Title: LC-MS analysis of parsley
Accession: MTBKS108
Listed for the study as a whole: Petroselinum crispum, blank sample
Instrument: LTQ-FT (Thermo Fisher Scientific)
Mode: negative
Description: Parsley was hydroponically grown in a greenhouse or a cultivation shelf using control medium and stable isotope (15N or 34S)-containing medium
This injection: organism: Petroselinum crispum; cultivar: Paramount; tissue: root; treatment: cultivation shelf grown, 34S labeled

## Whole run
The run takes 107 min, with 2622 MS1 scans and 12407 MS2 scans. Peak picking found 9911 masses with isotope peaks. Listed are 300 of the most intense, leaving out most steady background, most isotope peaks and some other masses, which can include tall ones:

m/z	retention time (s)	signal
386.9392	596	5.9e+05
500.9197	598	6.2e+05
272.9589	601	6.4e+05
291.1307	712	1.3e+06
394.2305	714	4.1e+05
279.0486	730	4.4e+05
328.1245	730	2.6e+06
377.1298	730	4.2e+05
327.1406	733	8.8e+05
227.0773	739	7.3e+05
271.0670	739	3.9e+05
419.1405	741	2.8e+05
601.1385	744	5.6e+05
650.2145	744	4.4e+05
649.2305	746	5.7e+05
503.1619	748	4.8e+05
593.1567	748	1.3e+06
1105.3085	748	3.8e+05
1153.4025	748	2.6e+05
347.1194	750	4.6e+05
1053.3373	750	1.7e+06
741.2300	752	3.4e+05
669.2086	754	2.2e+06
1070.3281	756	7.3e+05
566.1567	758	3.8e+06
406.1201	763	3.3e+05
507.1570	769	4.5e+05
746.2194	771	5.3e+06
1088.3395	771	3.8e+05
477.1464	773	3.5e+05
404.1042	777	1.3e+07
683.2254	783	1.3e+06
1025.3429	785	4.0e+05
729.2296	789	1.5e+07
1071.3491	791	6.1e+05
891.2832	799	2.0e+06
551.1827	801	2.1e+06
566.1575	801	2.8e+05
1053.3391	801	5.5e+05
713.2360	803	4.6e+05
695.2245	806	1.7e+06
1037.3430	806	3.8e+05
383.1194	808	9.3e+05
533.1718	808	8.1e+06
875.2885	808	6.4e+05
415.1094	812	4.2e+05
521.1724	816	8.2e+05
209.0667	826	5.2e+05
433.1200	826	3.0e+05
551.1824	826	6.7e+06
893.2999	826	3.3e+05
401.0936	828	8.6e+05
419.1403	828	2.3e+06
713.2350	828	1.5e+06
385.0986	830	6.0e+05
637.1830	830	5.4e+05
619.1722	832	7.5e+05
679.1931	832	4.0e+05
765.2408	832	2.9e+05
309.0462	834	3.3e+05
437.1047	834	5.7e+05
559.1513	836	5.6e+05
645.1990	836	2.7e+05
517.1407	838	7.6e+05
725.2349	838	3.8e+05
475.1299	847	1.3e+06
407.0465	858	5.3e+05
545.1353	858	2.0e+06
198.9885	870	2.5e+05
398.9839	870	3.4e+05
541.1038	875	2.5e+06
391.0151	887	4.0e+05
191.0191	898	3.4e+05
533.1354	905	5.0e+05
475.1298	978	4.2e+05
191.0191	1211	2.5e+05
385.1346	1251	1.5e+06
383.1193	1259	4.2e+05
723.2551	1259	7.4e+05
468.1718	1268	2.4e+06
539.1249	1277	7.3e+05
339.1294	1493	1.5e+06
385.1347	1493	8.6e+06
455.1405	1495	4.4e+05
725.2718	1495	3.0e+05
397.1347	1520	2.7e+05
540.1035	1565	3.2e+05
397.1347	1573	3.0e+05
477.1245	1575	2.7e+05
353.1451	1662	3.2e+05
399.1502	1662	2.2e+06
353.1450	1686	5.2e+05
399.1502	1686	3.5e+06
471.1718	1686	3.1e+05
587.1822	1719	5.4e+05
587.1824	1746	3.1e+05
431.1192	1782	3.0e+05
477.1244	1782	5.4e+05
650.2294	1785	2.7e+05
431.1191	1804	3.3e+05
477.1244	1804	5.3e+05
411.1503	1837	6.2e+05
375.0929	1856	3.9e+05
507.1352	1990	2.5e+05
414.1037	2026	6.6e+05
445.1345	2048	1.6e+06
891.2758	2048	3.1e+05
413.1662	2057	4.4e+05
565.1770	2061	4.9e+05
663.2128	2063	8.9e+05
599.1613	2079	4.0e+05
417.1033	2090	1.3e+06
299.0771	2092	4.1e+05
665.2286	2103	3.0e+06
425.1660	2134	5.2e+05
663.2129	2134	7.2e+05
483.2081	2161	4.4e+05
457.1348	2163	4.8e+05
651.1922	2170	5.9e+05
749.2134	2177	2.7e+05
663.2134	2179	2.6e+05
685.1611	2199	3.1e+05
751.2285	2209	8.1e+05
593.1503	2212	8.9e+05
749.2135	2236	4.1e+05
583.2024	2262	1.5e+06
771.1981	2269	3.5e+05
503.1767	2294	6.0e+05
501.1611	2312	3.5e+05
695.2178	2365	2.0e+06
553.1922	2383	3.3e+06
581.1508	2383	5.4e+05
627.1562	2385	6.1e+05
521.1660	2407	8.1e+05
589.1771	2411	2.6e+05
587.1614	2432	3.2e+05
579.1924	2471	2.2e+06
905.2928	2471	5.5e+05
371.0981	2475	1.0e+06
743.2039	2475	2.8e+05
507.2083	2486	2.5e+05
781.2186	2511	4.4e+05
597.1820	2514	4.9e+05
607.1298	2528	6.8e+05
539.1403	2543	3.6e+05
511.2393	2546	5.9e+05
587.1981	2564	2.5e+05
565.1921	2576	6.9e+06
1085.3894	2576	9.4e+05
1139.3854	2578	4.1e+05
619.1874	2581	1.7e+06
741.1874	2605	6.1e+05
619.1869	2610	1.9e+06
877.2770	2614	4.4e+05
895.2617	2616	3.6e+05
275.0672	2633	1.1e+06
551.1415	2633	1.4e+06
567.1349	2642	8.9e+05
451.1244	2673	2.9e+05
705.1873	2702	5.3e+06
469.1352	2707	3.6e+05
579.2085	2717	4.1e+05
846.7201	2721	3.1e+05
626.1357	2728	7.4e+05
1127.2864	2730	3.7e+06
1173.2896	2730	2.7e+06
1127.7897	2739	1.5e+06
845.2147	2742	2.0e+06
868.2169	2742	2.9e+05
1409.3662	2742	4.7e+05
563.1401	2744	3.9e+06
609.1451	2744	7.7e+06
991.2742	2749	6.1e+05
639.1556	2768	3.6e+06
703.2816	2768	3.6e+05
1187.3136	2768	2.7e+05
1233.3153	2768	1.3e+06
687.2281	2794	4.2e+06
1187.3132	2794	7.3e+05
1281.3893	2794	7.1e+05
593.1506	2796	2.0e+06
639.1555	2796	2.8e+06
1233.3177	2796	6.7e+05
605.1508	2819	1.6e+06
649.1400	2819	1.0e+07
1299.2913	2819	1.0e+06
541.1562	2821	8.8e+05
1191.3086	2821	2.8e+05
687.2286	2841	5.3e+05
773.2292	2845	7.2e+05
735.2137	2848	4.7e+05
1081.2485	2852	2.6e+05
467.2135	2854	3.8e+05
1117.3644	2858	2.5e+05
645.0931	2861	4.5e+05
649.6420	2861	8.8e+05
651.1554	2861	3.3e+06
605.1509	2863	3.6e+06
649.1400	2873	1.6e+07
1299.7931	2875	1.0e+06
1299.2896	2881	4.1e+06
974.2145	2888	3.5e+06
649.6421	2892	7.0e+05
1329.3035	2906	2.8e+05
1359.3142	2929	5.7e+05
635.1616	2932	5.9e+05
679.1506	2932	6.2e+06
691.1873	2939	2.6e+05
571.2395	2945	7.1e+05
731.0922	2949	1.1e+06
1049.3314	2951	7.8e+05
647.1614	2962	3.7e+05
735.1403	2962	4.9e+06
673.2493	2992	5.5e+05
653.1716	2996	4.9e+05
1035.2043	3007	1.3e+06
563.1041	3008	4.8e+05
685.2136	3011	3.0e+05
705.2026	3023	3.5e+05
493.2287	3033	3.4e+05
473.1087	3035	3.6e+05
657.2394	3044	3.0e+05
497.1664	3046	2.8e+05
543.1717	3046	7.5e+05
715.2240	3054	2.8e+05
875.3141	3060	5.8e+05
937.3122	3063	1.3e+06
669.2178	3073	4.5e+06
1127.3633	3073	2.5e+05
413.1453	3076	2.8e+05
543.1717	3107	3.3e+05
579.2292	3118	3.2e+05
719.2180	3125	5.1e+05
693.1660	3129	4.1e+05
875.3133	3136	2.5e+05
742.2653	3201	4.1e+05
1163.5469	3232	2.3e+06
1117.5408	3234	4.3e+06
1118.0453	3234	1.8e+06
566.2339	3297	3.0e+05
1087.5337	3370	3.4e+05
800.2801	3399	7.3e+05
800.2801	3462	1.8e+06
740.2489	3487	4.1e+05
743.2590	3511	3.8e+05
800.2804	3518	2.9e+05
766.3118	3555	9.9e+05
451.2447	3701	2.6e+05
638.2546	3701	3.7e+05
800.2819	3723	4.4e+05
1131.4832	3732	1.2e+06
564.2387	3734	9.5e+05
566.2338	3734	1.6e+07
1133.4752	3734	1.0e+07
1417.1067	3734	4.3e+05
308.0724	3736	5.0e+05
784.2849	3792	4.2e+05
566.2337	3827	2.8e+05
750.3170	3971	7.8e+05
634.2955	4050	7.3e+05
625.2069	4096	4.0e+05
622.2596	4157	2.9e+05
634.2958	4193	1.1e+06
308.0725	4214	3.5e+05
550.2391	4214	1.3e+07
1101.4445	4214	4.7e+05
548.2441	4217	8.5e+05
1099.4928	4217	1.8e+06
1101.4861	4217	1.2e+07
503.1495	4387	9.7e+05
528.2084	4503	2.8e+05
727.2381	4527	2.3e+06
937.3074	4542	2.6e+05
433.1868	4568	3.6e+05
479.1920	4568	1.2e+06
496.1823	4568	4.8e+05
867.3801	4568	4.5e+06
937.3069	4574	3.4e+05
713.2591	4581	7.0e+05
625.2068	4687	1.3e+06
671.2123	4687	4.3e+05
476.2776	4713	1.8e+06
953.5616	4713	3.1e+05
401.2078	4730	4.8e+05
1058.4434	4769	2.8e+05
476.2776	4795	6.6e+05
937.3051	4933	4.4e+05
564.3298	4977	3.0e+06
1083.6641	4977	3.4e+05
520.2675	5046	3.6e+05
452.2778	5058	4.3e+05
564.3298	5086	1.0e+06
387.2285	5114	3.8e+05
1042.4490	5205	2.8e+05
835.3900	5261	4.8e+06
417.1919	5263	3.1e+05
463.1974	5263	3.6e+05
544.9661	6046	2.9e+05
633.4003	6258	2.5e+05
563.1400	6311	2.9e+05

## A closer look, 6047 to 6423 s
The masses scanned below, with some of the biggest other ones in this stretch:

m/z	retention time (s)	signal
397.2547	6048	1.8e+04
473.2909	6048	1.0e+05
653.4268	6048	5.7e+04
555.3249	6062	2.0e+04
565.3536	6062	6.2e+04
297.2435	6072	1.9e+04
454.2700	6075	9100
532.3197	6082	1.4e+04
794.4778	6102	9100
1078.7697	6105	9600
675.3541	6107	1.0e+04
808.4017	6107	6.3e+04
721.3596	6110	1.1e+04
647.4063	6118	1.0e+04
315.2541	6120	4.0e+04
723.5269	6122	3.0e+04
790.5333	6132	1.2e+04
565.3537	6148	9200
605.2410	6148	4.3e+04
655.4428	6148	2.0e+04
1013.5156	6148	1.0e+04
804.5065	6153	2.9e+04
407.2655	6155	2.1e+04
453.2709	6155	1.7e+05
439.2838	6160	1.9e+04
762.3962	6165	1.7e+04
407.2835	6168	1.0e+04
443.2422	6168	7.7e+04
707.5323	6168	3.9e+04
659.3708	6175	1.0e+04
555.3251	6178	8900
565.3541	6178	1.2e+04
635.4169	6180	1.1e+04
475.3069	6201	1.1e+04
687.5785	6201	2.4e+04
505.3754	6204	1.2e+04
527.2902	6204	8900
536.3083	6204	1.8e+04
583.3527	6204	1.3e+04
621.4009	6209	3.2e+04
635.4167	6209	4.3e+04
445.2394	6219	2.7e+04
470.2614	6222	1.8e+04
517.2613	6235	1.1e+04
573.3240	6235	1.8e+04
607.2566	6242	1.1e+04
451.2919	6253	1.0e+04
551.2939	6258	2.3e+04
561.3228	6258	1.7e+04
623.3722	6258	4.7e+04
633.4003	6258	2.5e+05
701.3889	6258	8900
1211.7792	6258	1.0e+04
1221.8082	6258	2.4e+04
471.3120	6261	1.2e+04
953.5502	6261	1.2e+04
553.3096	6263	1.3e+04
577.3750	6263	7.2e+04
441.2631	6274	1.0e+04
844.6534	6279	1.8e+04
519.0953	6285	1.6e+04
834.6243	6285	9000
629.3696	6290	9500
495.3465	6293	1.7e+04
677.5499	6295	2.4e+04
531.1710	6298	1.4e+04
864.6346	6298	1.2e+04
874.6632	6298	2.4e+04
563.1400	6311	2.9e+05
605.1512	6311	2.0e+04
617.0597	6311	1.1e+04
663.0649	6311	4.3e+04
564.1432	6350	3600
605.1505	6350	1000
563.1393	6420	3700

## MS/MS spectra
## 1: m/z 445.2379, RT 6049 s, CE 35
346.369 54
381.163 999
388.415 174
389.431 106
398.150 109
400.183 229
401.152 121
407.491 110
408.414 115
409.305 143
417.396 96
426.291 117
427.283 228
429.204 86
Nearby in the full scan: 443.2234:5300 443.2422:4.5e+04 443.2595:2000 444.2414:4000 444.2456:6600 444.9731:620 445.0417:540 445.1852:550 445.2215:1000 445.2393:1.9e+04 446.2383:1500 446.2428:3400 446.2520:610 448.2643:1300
Tentative formulas, best first: C21H37N2O6S- 0.25.

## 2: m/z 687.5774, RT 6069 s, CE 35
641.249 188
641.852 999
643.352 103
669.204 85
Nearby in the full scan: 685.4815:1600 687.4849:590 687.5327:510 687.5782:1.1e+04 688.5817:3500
Tentative composition C40H79O8-. Much of the strong signal is not assigned to this ion.

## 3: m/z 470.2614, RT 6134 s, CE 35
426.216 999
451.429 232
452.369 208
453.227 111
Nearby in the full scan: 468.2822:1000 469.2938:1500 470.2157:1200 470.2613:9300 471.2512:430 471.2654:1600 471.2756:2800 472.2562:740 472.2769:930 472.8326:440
Tentative formulas, best first: C19H41N3O8P- 0.24.

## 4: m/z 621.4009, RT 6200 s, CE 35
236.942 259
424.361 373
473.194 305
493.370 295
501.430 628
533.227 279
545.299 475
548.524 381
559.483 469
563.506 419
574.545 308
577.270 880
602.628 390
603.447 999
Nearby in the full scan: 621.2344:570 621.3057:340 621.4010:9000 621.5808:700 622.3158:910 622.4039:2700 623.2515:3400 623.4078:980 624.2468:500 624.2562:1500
Tentative composition C35H57O9-. Much of the strong signal is not assigned to this ion.

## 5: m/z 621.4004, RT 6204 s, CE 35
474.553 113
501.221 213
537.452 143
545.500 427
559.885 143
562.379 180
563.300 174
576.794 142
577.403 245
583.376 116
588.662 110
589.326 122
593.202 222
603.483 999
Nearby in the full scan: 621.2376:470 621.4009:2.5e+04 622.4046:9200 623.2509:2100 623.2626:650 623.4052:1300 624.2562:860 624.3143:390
Tentative composition C35H57O9-. Much of the strong signal is not assigned to this ion.

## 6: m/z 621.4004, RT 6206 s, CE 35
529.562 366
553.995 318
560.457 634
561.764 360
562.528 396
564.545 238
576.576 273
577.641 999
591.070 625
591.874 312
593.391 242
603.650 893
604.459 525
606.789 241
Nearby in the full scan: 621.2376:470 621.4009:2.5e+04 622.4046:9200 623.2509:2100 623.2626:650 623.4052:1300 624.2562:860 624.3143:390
Tentative composition C35H57O9-. Much of the strong signal is not assigned to this ion.

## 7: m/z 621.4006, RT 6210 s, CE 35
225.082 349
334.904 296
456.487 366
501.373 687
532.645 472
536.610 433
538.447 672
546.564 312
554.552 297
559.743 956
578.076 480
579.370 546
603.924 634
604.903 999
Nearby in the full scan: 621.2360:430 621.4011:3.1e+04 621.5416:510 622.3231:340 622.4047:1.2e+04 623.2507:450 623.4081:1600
Tentative composition C35H57O9-. Much of the strong signal is not assigned to this ion.

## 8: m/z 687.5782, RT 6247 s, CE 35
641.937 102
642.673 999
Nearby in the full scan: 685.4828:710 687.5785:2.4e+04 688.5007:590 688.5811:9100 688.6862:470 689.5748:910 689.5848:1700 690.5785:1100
Likely inorganic or metal-containing ion. Estimated probability 0.65.

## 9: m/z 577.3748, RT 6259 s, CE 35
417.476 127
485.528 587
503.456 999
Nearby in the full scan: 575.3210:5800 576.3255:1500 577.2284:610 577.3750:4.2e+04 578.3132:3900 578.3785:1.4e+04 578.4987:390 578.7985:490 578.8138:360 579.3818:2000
Tentative composition C33H53O8-. This scan alone may not settle the call. Much of the strong signal is not assigned to this ion.

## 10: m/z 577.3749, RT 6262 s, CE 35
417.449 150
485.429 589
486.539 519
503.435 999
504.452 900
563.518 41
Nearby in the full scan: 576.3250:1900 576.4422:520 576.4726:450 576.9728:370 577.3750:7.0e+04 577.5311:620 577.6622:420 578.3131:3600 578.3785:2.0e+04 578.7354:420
Tentative composition C33H53O8-. This scan alone may not settle the call. Much of the strong signal is not assigned to this ion.

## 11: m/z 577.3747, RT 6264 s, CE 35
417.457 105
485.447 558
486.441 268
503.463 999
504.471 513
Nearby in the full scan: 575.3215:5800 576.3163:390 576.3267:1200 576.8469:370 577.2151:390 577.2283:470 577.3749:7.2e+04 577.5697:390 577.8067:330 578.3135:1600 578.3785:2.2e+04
Tentative composition C33H53O8-. This scan alone may not settle the call. Much of the strong signal is not assigned to this ion.

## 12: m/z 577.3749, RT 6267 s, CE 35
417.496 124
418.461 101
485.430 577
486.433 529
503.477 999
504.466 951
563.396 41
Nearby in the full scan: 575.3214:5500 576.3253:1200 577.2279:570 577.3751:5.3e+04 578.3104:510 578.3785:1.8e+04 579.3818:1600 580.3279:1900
Tentative composition C33H53O8-. This scan alone may not settle the call. Much of the strong signal is not assigned to this ion.

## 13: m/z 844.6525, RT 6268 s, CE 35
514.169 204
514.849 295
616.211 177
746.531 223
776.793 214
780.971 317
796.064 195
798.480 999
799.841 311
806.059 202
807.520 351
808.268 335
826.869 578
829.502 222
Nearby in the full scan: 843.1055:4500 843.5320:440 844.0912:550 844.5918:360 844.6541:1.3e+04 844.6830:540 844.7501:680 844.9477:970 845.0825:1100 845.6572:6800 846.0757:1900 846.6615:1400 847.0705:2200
Tentative composition C47H90NO11-. Much of the strong signal is not assigned to this ion.

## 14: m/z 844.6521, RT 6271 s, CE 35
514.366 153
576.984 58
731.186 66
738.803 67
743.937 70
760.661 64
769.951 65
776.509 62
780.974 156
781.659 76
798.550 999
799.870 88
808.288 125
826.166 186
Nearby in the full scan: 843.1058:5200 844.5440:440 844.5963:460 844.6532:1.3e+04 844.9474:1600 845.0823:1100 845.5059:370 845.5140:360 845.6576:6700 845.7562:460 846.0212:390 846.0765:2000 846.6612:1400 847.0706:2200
Tentative composition C47H90NO11-. Much of the strong signal is not assigned to this ion.

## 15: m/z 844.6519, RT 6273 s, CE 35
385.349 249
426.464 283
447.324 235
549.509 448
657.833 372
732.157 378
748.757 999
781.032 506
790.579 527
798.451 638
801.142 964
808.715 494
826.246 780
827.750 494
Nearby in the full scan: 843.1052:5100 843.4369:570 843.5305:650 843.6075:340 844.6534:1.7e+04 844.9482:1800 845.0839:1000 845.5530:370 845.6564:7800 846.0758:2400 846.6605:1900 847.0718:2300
Tentative composition C47H90NO11-. Much of the strong signal is not assigned to this ion.

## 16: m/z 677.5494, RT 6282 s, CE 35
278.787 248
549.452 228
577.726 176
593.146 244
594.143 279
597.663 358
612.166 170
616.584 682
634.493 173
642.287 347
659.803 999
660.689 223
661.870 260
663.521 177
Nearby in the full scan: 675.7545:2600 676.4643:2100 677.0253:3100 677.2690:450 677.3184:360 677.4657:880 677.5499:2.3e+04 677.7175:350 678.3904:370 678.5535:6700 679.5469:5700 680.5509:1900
Likely inorganic or metal-containing ion. Estimated probability 0.65.

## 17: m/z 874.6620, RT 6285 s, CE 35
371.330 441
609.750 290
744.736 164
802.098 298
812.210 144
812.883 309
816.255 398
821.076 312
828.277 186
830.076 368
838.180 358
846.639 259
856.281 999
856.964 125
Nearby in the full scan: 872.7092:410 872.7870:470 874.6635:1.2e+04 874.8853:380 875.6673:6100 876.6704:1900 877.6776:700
Tentative composition C48H92NO12-. Much of the strong signal is not assigned to this ion.

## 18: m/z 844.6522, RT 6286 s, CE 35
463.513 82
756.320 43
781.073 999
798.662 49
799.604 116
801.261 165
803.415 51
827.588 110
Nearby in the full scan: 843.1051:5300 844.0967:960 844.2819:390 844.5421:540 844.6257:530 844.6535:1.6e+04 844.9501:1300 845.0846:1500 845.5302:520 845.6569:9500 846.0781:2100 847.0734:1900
Tentative composition C47H90NO11-. Much of the strong signal is not assigned to this ion.

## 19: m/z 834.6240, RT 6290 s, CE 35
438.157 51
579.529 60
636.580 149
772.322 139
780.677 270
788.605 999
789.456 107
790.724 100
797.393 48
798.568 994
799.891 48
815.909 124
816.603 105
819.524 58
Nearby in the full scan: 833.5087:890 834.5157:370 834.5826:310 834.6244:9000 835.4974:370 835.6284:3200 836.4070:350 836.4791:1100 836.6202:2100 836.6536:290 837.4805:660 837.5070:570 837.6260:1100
Tentative composition C45H89NO10P-. Much of the strong signal is not assigned to this ion.

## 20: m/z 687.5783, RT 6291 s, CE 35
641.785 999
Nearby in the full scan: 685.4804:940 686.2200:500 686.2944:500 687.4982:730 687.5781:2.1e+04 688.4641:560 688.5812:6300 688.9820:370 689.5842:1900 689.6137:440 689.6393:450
Likely inorganic or metal-containing ion. Estimated probability 0.65.

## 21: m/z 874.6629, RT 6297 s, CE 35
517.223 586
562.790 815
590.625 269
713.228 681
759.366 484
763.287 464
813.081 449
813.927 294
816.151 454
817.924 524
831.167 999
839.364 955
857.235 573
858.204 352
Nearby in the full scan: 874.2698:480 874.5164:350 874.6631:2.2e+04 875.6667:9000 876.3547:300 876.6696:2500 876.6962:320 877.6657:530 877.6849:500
Tentative composition C48H92NO12-. Much of the strong signal is not assigned to this ion.

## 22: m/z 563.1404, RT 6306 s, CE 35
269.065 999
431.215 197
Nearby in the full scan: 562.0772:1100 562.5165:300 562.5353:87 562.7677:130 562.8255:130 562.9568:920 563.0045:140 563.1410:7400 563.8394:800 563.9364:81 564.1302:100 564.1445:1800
Tentative composition C26H27O14-. This scan alone may not settle the call.

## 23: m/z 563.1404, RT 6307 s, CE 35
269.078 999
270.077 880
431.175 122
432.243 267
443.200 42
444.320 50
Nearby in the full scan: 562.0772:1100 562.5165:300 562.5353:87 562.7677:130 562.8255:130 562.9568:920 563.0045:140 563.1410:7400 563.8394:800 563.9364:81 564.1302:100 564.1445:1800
Tentative composition C26H27O14-. This scan alone may not settle the call. Much of the strong signal is not assigned to this ion.

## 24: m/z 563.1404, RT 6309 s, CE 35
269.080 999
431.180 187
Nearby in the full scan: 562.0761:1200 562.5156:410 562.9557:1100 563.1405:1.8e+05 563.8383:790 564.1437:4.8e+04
Tentative composition C26H27O14-. This scan alone may not settle the call.

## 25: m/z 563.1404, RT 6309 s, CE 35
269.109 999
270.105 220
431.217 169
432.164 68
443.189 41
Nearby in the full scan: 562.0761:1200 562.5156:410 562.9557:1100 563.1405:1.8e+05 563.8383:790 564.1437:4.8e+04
Tentative composition C26H27O14-. This scan alone may not settle the call. Much of the strong signal is not assigned to this ion.

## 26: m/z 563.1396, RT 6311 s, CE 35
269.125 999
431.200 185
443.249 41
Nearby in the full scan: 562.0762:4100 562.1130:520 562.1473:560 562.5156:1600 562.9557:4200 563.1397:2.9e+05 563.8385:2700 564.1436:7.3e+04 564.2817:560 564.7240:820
Tentative composition C26H27O14-. This scan alone may not settle the call.

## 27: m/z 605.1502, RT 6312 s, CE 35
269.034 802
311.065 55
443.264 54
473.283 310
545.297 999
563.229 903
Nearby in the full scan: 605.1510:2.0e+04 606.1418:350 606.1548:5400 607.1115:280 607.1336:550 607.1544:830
Tentative composition C28H29O15-. This scan alone may not settle the call. Much of the strong signal is not assigned to this ion.

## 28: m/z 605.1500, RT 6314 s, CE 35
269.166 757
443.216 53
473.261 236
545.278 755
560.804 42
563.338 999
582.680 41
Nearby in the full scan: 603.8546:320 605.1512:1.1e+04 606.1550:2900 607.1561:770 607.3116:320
Tentative composition C28H29O15-. This scan alone may not settle the call. Much of the strong signal is not assigned to this ion.

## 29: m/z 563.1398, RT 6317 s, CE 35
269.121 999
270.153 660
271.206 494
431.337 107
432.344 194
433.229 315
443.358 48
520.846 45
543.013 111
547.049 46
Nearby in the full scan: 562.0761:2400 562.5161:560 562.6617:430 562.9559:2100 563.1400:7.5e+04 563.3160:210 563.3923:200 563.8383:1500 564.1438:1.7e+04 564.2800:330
Tentative composition C26H27O14-. This scan alone may not settle the call. Much of the strong signal is not assigned to this ion.

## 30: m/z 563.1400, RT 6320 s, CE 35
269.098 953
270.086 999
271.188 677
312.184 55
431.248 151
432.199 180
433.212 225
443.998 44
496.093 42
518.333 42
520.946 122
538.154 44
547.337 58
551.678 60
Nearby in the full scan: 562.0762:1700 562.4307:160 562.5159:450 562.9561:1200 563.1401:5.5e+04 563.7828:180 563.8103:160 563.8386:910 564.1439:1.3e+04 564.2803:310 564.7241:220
Tentative composition C26H27O14-. This scan alone may not settle the call. Much of the strong signal is not assigned to this ion.

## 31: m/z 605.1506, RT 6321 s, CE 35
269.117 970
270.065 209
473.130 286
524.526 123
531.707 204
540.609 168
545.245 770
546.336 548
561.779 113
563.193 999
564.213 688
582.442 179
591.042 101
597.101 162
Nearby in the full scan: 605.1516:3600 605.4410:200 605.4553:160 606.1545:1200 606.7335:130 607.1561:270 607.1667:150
Tentative composition C28H29O15-. Much of the strong signal is not assigned to this ion.

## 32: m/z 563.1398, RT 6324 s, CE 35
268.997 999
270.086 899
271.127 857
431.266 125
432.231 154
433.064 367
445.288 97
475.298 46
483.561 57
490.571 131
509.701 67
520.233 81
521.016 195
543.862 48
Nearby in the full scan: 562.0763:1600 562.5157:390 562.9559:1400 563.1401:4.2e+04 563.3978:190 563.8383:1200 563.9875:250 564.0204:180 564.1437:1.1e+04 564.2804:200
Ion formula C26H27O14-; adduct and structure open. This scan alone may not settle the call. Much of the strong signal is not assigned to this ion.

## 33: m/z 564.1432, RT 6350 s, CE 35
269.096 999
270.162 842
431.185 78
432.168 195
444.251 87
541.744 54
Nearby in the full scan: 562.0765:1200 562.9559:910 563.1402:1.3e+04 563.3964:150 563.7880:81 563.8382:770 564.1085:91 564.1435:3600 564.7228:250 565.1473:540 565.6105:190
Tentative composition C26H27O14-. The selected precursor is its M+1 isotope peak. Estimated probability 0.80.

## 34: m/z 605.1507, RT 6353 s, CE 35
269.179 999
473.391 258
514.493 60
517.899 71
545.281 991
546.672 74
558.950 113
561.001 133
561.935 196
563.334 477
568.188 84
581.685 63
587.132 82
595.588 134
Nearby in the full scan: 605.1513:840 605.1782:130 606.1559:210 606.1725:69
Tentative composition C28H29O15-. Much of the strong signal is not assigned to this ion.

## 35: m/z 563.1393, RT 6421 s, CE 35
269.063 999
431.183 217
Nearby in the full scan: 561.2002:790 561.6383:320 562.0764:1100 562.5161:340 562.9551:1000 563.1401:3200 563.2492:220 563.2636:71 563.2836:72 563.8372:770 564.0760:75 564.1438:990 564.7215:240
Tentative composition C26H27O14-. This scan alone may not settle the call.

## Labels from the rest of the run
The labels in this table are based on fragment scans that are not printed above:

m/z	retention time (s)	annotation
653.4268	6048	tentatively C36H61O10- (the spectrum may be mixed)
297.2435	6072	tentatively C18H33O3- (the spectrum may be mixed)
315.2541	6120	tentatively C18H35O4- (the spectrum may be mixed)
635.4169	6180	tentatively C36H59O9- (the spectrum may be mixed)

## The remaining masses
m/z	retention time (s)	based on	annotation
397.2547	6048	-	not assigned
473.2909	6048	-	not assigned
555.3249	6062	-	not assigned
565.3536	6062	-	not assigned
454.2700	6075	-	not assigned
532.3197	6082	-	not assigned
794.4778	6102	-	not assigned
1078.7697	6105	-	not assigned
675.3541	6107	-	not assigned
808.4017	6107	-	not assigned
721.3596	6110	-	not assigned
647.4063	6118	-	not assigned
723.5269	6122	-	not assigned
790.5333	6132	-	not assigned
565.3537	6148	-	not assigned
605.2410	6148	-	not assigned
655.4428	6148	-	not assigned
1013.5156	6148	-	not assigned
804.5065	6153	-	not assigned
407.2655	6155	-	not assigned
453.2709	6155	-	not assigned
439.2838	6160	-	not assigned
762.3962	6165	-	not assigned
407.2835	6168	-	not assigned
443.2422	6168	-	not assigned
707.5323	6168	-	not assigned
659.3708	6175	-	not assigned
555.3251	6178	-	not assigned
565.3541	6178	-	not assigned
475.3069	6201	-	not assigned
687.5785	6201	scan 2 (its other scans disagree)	tentatively C40H79O8- (the spectrum may be mixed)
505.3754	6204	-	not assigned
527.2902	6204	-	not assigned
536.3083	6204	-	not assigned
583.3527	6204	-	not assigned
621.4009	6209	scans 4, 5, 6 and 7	tentatively C35H57O9- (the spectrum may be mixed)
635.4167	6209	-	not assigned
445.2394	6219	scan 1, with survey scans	probably an isotope peak of 443.2422
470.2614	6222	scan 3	not assigned
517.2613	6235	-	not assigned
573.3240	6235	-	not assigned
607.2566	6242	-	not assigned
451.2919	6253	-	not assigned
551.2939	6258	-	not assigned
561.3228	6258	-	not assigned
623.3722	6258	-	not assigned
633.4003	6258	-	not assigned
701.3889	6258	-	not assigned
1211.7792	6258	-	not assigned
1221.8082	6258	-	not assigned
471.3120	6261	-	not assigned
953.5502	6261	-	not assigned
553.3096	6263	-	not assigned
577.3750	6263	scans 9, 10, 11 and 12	tentatively C33H53O8- (the spectrum may be mixed)
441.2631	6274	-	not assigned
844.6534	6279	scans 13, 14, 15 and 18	tentatively C47H90NO11- (the spectrum may be mixed)
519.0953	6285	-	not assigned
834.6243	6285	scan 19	tentatively C45H89NO10P- (the spectrum may be mixed)
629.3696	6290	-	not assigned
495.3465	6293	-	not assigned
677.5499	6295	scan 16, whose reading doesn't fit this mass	not assigned
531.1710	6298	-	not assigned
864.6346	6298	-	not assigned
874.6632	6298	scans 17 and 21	tentatively C48H92NO12- (the spectrum may be mixed)
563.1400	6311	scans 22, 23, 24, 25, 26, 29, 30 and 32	tentatively C26H27O14-
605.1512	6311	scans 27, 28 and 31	tentatively C28H29O15- (the spectrum may be mixed)
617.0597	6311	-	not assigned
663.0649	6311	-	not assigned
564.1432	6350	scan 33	perhaps an isotope peak of C26H27O14-
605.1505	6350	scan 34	tentatively C28H29O15- (the spectrum may be mixed)
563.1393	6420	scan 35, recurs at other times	tentatively C26H27O14- (perhaps background, or a peak's tail)